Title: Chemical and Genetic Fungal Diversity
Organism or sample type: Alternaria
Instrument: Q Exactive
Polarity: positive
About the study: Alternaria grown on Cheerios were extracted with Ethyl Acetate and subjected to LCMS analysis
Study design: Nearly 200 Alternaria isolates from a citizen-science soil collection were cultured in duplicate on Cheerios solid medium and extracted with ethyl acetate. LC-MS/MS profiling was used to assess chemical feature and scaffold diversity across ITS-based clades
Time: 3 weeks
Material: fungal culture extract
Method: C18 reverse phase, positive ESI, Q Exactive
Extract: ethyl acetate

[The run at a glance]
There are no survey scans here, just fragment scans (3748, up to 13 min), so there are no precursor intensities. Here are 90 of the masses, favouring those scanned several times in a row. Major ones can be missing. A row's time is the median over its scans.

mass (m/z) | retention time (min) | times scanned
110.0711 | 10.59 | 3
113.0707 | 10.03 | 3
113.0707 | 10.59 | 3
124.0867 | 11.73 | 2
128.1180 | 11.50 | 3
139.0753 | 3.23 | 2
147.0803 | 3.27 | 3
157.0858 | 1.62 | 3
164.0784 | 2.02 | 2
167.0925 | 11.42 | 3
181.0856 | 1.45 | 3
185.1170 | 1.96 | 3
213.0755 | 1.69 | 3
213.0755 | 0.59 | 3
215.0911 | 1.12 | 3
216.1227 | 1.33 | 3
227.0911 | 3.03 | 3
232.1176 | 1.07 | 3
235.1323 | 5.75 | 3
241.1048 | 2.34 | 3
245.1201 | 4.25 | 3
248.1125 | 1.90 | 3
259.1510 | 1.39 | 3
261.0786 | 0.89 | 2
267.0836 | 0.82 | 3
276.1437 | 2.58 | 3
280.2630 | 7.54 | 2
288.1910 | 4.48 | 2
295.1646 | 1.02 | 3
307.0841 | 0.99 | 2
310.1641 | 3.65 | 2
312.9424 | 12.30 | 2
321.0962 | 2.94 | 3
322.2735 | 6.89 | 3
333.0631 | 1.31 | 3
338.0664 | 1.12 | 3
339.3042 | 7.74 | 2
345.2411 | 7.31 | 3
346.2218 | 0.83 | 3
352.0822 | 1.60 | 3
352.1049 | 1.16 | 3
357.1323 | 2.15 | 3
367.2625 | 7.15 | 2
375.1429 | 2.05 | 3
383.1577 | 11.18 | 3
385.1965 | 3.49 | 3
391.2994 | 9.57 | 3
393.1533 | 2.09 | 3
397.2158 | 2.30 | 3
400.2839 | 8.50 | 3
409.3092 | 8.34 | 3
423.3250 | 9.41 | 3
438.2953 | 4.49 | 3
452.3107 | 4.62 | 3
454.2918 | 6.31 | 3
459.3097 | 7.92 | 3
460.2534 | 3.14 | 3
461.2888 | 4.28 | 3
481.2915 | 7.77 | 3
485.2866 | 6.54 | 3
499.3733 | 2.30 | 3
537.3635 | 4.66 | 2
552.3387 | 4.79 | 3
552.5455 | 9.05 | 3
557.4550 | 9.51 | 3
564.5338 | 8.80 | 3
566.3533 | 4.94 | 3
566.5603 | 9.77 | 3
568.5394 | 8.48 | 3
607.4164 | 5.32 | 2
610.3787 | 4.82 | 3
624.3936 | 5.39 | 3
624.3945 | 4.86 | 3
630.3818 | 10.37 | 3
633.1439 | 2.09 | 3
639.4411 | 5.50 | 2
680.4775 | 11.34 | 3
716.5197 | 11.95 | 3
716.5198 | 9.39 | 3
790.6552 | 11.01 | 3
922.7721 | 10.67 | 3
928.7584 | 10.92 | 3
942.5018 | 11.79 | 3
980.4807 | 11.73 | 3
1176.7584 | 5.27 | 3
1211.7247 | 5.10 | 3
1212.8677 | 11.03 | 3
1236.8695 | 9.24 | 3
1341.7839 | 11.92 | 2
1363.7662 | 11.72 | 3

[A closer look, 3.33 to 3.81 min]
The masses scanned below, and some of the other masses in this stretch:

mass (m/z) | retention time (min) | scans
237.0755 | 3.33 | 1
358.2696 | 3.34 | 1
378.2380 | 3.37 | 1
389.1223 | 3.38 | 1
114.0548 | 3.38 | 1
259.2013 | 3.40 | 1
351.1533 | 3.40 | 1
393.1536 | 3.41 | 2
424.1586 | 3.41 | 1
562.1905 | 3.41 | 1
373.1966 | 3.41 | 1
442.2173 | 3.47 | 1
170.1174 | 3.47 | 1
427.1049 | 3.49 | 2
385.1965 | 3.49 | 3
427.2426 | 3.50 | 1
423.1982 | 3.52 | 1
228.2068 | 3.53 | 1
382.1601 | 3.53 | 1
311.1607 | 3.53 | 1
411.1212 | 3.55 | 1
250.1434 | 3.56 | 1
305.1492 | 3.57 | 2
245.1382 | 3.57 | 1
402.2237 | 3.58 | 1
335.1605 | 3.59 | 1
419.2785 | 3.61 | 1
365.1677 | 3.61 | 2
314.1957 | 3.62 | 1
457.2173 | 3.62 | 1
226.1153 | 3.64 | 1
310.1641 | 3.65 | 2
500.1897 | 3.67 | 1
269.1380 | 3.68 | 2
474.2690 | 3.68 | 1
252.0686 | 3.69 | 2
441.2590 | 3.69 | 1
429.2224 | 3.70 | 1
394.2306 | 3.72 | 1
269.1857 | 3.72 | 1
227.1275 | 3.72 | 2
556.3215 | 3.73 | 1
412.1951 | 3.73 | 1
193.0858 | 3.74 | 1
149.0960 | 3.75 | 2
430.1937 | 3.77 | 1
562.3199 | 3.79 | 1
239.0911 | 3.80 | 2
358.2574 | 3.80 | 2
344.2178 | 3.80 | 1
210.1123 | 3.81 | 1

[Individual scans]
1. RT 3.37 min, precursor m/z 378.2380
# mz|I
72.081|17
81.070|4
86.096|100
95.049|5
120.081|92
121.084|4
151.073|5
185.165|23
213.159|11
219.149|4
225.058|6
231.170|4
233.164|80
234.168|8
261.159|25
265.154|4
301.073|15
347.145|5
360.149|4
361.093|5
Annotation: Likely formula C20H31N3O4 ([M+H]+, ion C20H32N3O4+).
Structure candidates for C20H31N3O4 [M+H]+, most likely first:
0.23 Ile-Phe-Val, CCC(C)C(N)C(=O)NC(Cc1ccccc1)C(=O)NC(C(=O)O)C(C)C
0.05 Leu-Phe-Val, CC(C)CC(N)C(=O)NC(Cc1ccccc1)C(=O)NC(C(=O)O)C(C)C
0.04 Leu-Val-Phe, CC(C)CC(N)C(=O)NC(C(=O)NC(Cc1ccccc1)C(=O)O)C(C)C
0.68 not listed

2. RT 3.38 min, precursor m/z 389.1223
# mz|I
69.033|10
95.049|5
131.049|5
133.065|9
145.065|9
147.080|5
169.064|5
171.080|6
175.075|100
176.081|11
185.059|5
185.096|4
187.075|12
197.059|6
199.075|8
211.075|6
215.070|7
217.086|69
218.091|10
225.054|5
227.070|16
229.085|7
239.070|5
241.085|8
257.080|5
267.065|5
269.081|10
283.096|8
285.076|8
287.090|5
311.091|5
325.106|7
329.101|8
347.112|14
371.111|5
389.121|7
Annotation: Likely formula C20H20O8 ([M+H]+, ion C20H21O8+).
Structure candidates for C20H20O8 [M+H]+, most likely first:
0.14 Epoxyquinol B, CC1OC2C3=C(C(=O)C4OC4C3O)C1C1C(C)OC=C3C(O)C4OC4C(=O)C321
0.86 not listed

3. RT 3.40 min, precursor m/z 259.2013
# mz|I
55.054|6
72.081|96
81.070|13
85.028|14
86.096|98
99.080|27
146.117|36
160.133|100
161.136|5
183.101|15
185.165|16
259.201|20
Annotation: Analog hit: H-Leu-Ile-OH | CCC(C)C(NC(=O)C(N)CC(C)C)C(=O)O | [M+H]+ | delta +14.0157 | +CH2. That gives C13H26N2O3 ([M+H]+). The formula is firmer than the structure.

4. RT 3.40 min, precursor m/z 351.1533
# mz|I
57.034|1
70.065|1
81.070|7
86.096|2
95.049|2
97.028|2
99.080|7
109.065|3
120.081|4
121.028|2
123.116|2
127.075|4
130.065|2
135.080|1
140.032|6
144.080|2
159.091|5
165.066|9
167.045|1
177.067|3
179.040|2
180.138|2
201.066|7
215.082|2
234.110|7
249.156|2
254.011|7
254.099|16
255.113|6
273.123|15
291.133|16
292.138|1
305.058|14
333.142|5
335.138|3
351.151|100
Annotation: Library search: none. Formula: undetermined. Precursor loses H2O to 333.142, C2H4O2 to 291.133. By mass alone: 159.091 C10H11N2+, 127.075 C7H11O2+, 120.081 C8H10N+, 99.080 C6H11O+, 81.070 C6H9+. Often a marker: 159.091 (tryptophan immonium), 120.081 (phenylalanine immonium); isomers are possible.

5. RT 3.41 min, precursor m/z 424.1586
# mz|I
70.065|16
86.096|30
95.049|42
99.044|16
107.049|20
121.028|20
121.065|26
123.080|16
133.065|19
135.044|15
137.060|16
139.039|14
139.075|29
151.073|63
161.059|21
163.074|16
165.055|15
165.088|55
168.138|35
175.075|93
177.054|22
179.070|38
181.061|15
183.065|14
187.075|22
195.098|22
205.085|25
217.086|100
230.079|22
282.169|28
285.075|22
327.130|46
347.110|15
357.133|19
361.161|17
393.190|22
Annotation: Best ion formula, uncertain: C20H26NO9+. This scan alone may not settle the call.

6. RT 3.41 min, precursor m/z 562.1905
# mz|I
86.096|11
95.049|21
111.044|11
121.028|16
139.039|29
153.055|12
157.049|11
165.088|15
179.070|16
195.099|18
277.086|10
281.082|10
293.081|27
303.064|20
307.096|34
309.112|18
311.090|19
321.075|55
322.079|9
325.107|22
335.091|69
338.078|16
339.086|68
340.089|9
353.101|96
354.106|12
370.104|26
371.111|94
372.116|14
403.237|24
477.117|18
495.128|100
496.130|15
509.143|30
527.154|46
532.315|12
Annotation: Assigned ions: 495.128 C26H23O10+, 371.111 C20H19O7+, 353.101 C20H17O6+, 339.086 C19H15O6+, 335.091 C20H15O5+, 321.075 C19H13O5+. The ion is C27H32NO12+.

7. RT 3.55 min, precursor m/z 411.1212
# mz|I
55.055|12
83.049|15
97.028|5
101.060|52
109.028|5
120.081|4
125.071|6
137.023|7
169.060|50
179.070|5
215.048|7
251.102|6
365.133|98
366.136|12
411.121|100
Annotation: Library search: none. Tentative formulas, best first: C18H23N2O7S+, score 0.68. Top candidate: [M+H]+ of C18H22N2O7S. By mass alone: 169.060 C7H9N2O3+, 125.071 C6H9N2O+, 101.060 C5H9O2+, 83.049 C5H7O+, 55.055 C4H7+.

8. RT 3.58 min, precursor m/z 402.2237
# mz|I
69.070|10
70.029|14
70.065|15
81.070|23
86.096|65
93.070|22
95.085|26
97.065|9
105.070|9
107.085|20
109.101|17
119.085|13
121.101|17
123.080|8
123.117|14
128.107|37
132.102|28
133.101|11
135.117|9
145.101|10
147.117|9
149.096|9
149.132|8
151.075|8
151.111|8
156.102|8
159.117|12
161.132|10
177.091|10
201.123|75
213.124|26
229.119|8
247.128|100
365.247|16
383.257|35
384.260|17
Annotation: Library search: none. Formula: undetermined. By mass alone: 132.102 C6H14NO2+, 128.107 C7H14NO+, 95.085 C7H11+, 86.096 C5H12N+, 81.070 C6H9+. Often a marker: 86.096 (leucine or isoleucine immonium); isomers are possible.

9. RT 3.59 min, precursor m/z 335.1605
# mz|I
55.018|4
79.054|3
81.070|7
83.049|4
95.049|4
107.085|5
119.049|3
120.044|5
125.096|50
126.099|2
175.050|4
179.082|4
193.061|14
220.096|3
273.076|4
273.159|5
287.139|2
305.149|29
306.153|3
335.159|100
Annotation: Assigned ions: 305.149 C16H21N2O4+, 273.159 C16H21N2O2+, 193.061 C9H9N2O3+, 125.096 C8H13O+, 120.044 C7H6NO+, 81.070 C6H9+. Best ion formula, uncertain: C17H23N2O5+.

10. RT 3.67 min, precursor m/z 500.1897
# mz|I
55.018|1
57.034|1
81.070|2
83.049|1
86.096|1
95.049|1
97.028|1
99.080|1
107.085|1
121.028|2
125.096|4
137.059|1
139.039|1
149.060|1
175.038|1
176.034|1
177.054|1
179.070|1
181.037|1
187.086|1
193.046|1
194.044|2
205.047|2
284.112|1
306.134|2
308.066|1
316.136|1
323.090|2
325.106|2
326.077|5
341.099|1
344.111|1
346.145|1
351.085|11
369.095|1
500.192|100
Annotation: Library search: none. Formula: undetermined. By mass alone: 125.096 C8H13O+, 97.028 C5H5O2+, 86.096 C5H12N+, 81.070 C6H9+, 55.018 C3H3O+.

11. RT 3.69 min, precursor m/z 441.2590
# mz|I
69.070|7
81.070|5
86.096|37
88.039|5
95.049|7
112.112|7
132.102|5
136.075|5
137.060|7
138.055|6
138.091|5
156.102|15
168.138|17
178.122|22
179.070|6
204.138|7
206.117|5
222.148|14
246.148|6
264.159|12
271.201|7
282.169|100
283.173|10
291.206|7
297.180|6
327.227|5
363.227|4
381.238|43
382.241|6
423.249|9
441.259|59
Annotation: Level 4: C22H36N2O7 | [M+H]+.

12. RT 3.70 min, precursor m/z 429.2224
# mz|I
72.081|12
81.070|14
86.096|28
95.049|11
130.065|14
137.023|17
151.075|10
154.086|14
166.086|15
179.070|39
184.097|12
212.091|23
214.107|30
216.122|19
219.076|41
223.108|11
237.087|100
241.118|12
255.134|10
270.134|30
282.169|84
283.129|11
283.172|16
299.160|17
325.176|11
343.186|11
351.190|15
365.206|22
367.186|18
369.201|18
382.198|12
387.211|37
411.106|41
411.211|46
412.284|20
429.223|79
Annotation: Best ion formula, uncertain: C20H33N2O8+.

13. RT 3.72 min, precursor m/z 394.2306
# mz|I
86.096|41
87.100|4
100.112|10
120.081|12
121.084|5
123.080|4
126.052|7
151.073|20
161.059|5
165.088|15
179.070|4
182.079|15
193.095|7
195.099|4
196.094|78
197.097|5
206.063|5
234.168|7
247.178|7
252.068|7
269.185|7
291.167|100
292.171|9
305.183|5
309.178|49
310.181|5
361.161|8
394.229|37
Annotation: Assigned ions: 309.178 C14H26N2NaO4+, 291.167 C14H24N2NaO3+, 196.094 C8H15NNaO3+, 182.079 C7H13NNaO3+, 151.073 C7H12NaO2+, 86.096 C5H12N+. Likely formula C18H33N3O5 ([M+Na]+, ion C18H33N3NaO5+). Class: Carboxylic acids and derivatives.

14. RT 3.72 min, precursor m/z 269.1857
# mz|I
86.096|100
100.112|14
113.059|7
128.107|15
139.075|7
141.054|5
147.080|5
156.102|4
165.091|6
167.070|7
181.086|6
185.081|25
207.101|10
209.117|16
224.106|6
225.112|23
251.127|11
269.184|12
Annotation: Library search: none. Tentative formulas, best first: C14H25N2O3+, score 0.09. By mass alone: 139.075 C8H11O2+, 128.107 C7H14NO+, 113.059 C6H9O2+, 100.112 C6H14N+, 86.096 C5H12N+.

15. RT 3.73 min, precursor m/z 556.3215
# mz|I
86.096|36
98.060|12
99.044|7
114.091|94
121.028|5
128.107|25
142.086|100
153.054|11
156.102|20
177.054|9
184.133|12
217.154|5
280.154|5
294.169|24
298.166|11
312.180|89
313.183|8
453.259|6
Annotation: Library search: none. Tentative formulas, best first: C27H46N3O9+, score 0.38. By mass alone: 156.102 C8H14NO2+, 142.086 C7H12NO2+, 128.107 C7H14NO+, 114.091 C6H12NO+, 86.096 C5H12N+. Often a marker: 86.096 (leucine or isoleucine immonium); isomers are possible.

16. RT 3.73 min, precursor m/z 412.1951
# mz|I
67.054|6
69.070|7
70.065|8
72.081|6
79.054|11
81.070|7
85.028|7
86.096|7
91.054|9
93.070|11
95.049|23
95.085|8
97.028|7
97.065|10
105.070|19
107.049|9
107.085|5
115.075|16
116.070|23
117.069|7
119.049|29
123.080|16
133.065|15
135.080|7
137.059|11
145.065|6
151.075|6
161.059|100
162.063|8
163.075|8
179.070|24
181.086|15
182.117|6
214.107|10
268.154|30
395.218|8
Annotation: Peaks explained: 268.154 C14H22NO4+, 161.059 C10H9O2+, 119.049 C8H7O+. The ion is C20H30NO8+.

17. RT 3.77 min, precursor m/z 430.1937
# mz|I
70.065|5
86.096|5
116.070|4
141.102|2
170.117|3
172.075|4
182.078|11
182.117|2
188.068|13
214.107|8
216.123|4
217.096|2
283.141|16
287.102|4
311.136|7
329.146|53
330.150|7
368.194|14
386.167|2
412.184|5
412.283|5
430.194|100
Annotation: Likely formula C20H29N3O6 ([M+Na]+, ion C20H29N3NaO6+). This ion alone may not settle the call.

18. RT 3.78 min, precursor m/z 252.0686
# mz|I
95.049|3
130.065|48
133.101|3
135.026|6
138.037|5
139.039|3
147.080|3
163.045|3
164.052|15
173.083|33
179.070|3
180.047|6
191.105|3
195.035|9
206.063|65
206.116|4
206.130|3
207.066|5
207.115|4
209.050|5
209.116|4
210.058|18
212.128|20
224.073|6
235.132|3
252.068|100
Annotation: Fragments: 206.063 C11H12NOS+, 130.065 C9H8N+. The ion is C12H14NO3S+.

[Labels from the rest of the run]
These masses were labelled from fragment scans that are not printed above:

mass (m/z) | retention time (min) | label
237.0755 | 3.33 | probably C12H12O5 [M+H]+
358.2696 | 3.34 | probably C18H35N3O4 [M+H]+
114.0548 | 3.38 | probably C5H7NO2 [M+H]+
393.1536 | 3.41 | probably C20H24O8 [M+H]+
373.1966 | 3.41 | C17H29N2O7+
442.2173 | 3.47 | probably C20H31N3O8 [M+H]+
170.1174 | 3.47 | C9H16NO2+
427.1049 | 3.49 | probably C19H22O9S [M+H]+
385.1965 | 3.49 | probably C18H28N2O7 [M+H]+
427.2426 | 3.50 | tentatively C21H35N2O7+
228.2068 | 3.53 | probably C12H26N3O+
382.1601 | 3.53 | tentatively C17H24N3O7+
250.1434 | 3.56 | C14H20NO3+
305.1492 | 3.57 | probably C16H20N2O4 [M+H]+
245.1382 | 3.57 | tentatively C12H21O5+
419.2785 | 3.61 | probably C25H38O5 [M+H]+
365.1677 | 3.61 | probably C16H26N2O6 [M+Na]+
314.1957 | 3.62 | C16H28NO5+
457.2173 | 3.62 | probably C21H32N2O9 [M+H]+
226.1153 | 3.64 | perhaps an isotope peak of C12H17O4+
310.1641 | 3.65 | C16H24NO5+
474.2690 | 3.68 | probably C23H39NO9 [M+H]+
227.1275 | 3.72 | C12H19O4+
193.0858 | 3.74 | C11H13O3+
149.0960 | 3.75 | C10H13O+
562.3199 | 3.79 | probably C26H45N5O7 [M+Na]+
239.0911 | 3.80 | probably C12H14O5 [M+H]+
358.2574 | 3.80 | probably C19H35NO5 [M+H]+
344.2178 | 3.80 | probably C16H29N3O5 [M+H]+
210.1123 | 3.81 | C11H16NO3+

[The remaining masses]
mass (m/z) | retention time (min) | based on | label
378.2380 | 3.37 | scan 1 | probably C20H31N3O4 [M+H]+
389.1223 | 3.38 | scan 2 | probably C20H20O8 [M+H]+
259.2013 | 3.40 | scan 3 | probably C13H26N2O3 [M+H]+
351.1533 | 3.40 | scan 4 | unknown
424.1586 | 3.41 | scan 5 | tentatively C20H26NO9+
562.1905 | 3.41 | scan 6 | C27H32NO12+
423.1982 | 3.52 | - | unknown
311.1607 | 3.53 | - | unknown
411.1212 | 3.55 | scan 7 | unknown
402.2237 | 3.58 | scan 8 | unknown
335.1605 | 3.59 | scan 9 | tentatively C17H23N2O5+
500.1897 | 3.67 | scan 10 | unknown
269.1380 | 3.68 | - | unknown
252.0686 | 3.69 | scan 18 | C12H14NO3S+
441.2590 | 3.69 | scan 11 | probably C22H36N2O7 [M+H]+
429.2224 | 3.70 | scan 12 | tentatively C20H33N2O8+
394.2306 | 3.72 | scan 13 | probably C18H33N3O5 [M+Na]+
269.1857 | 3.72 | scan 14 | unknown
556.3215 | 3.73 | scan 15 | unknown
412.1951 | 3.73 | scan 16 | C20H30NO8+
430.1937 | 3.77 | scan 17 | probably C20H29N3O6 [M+Na]+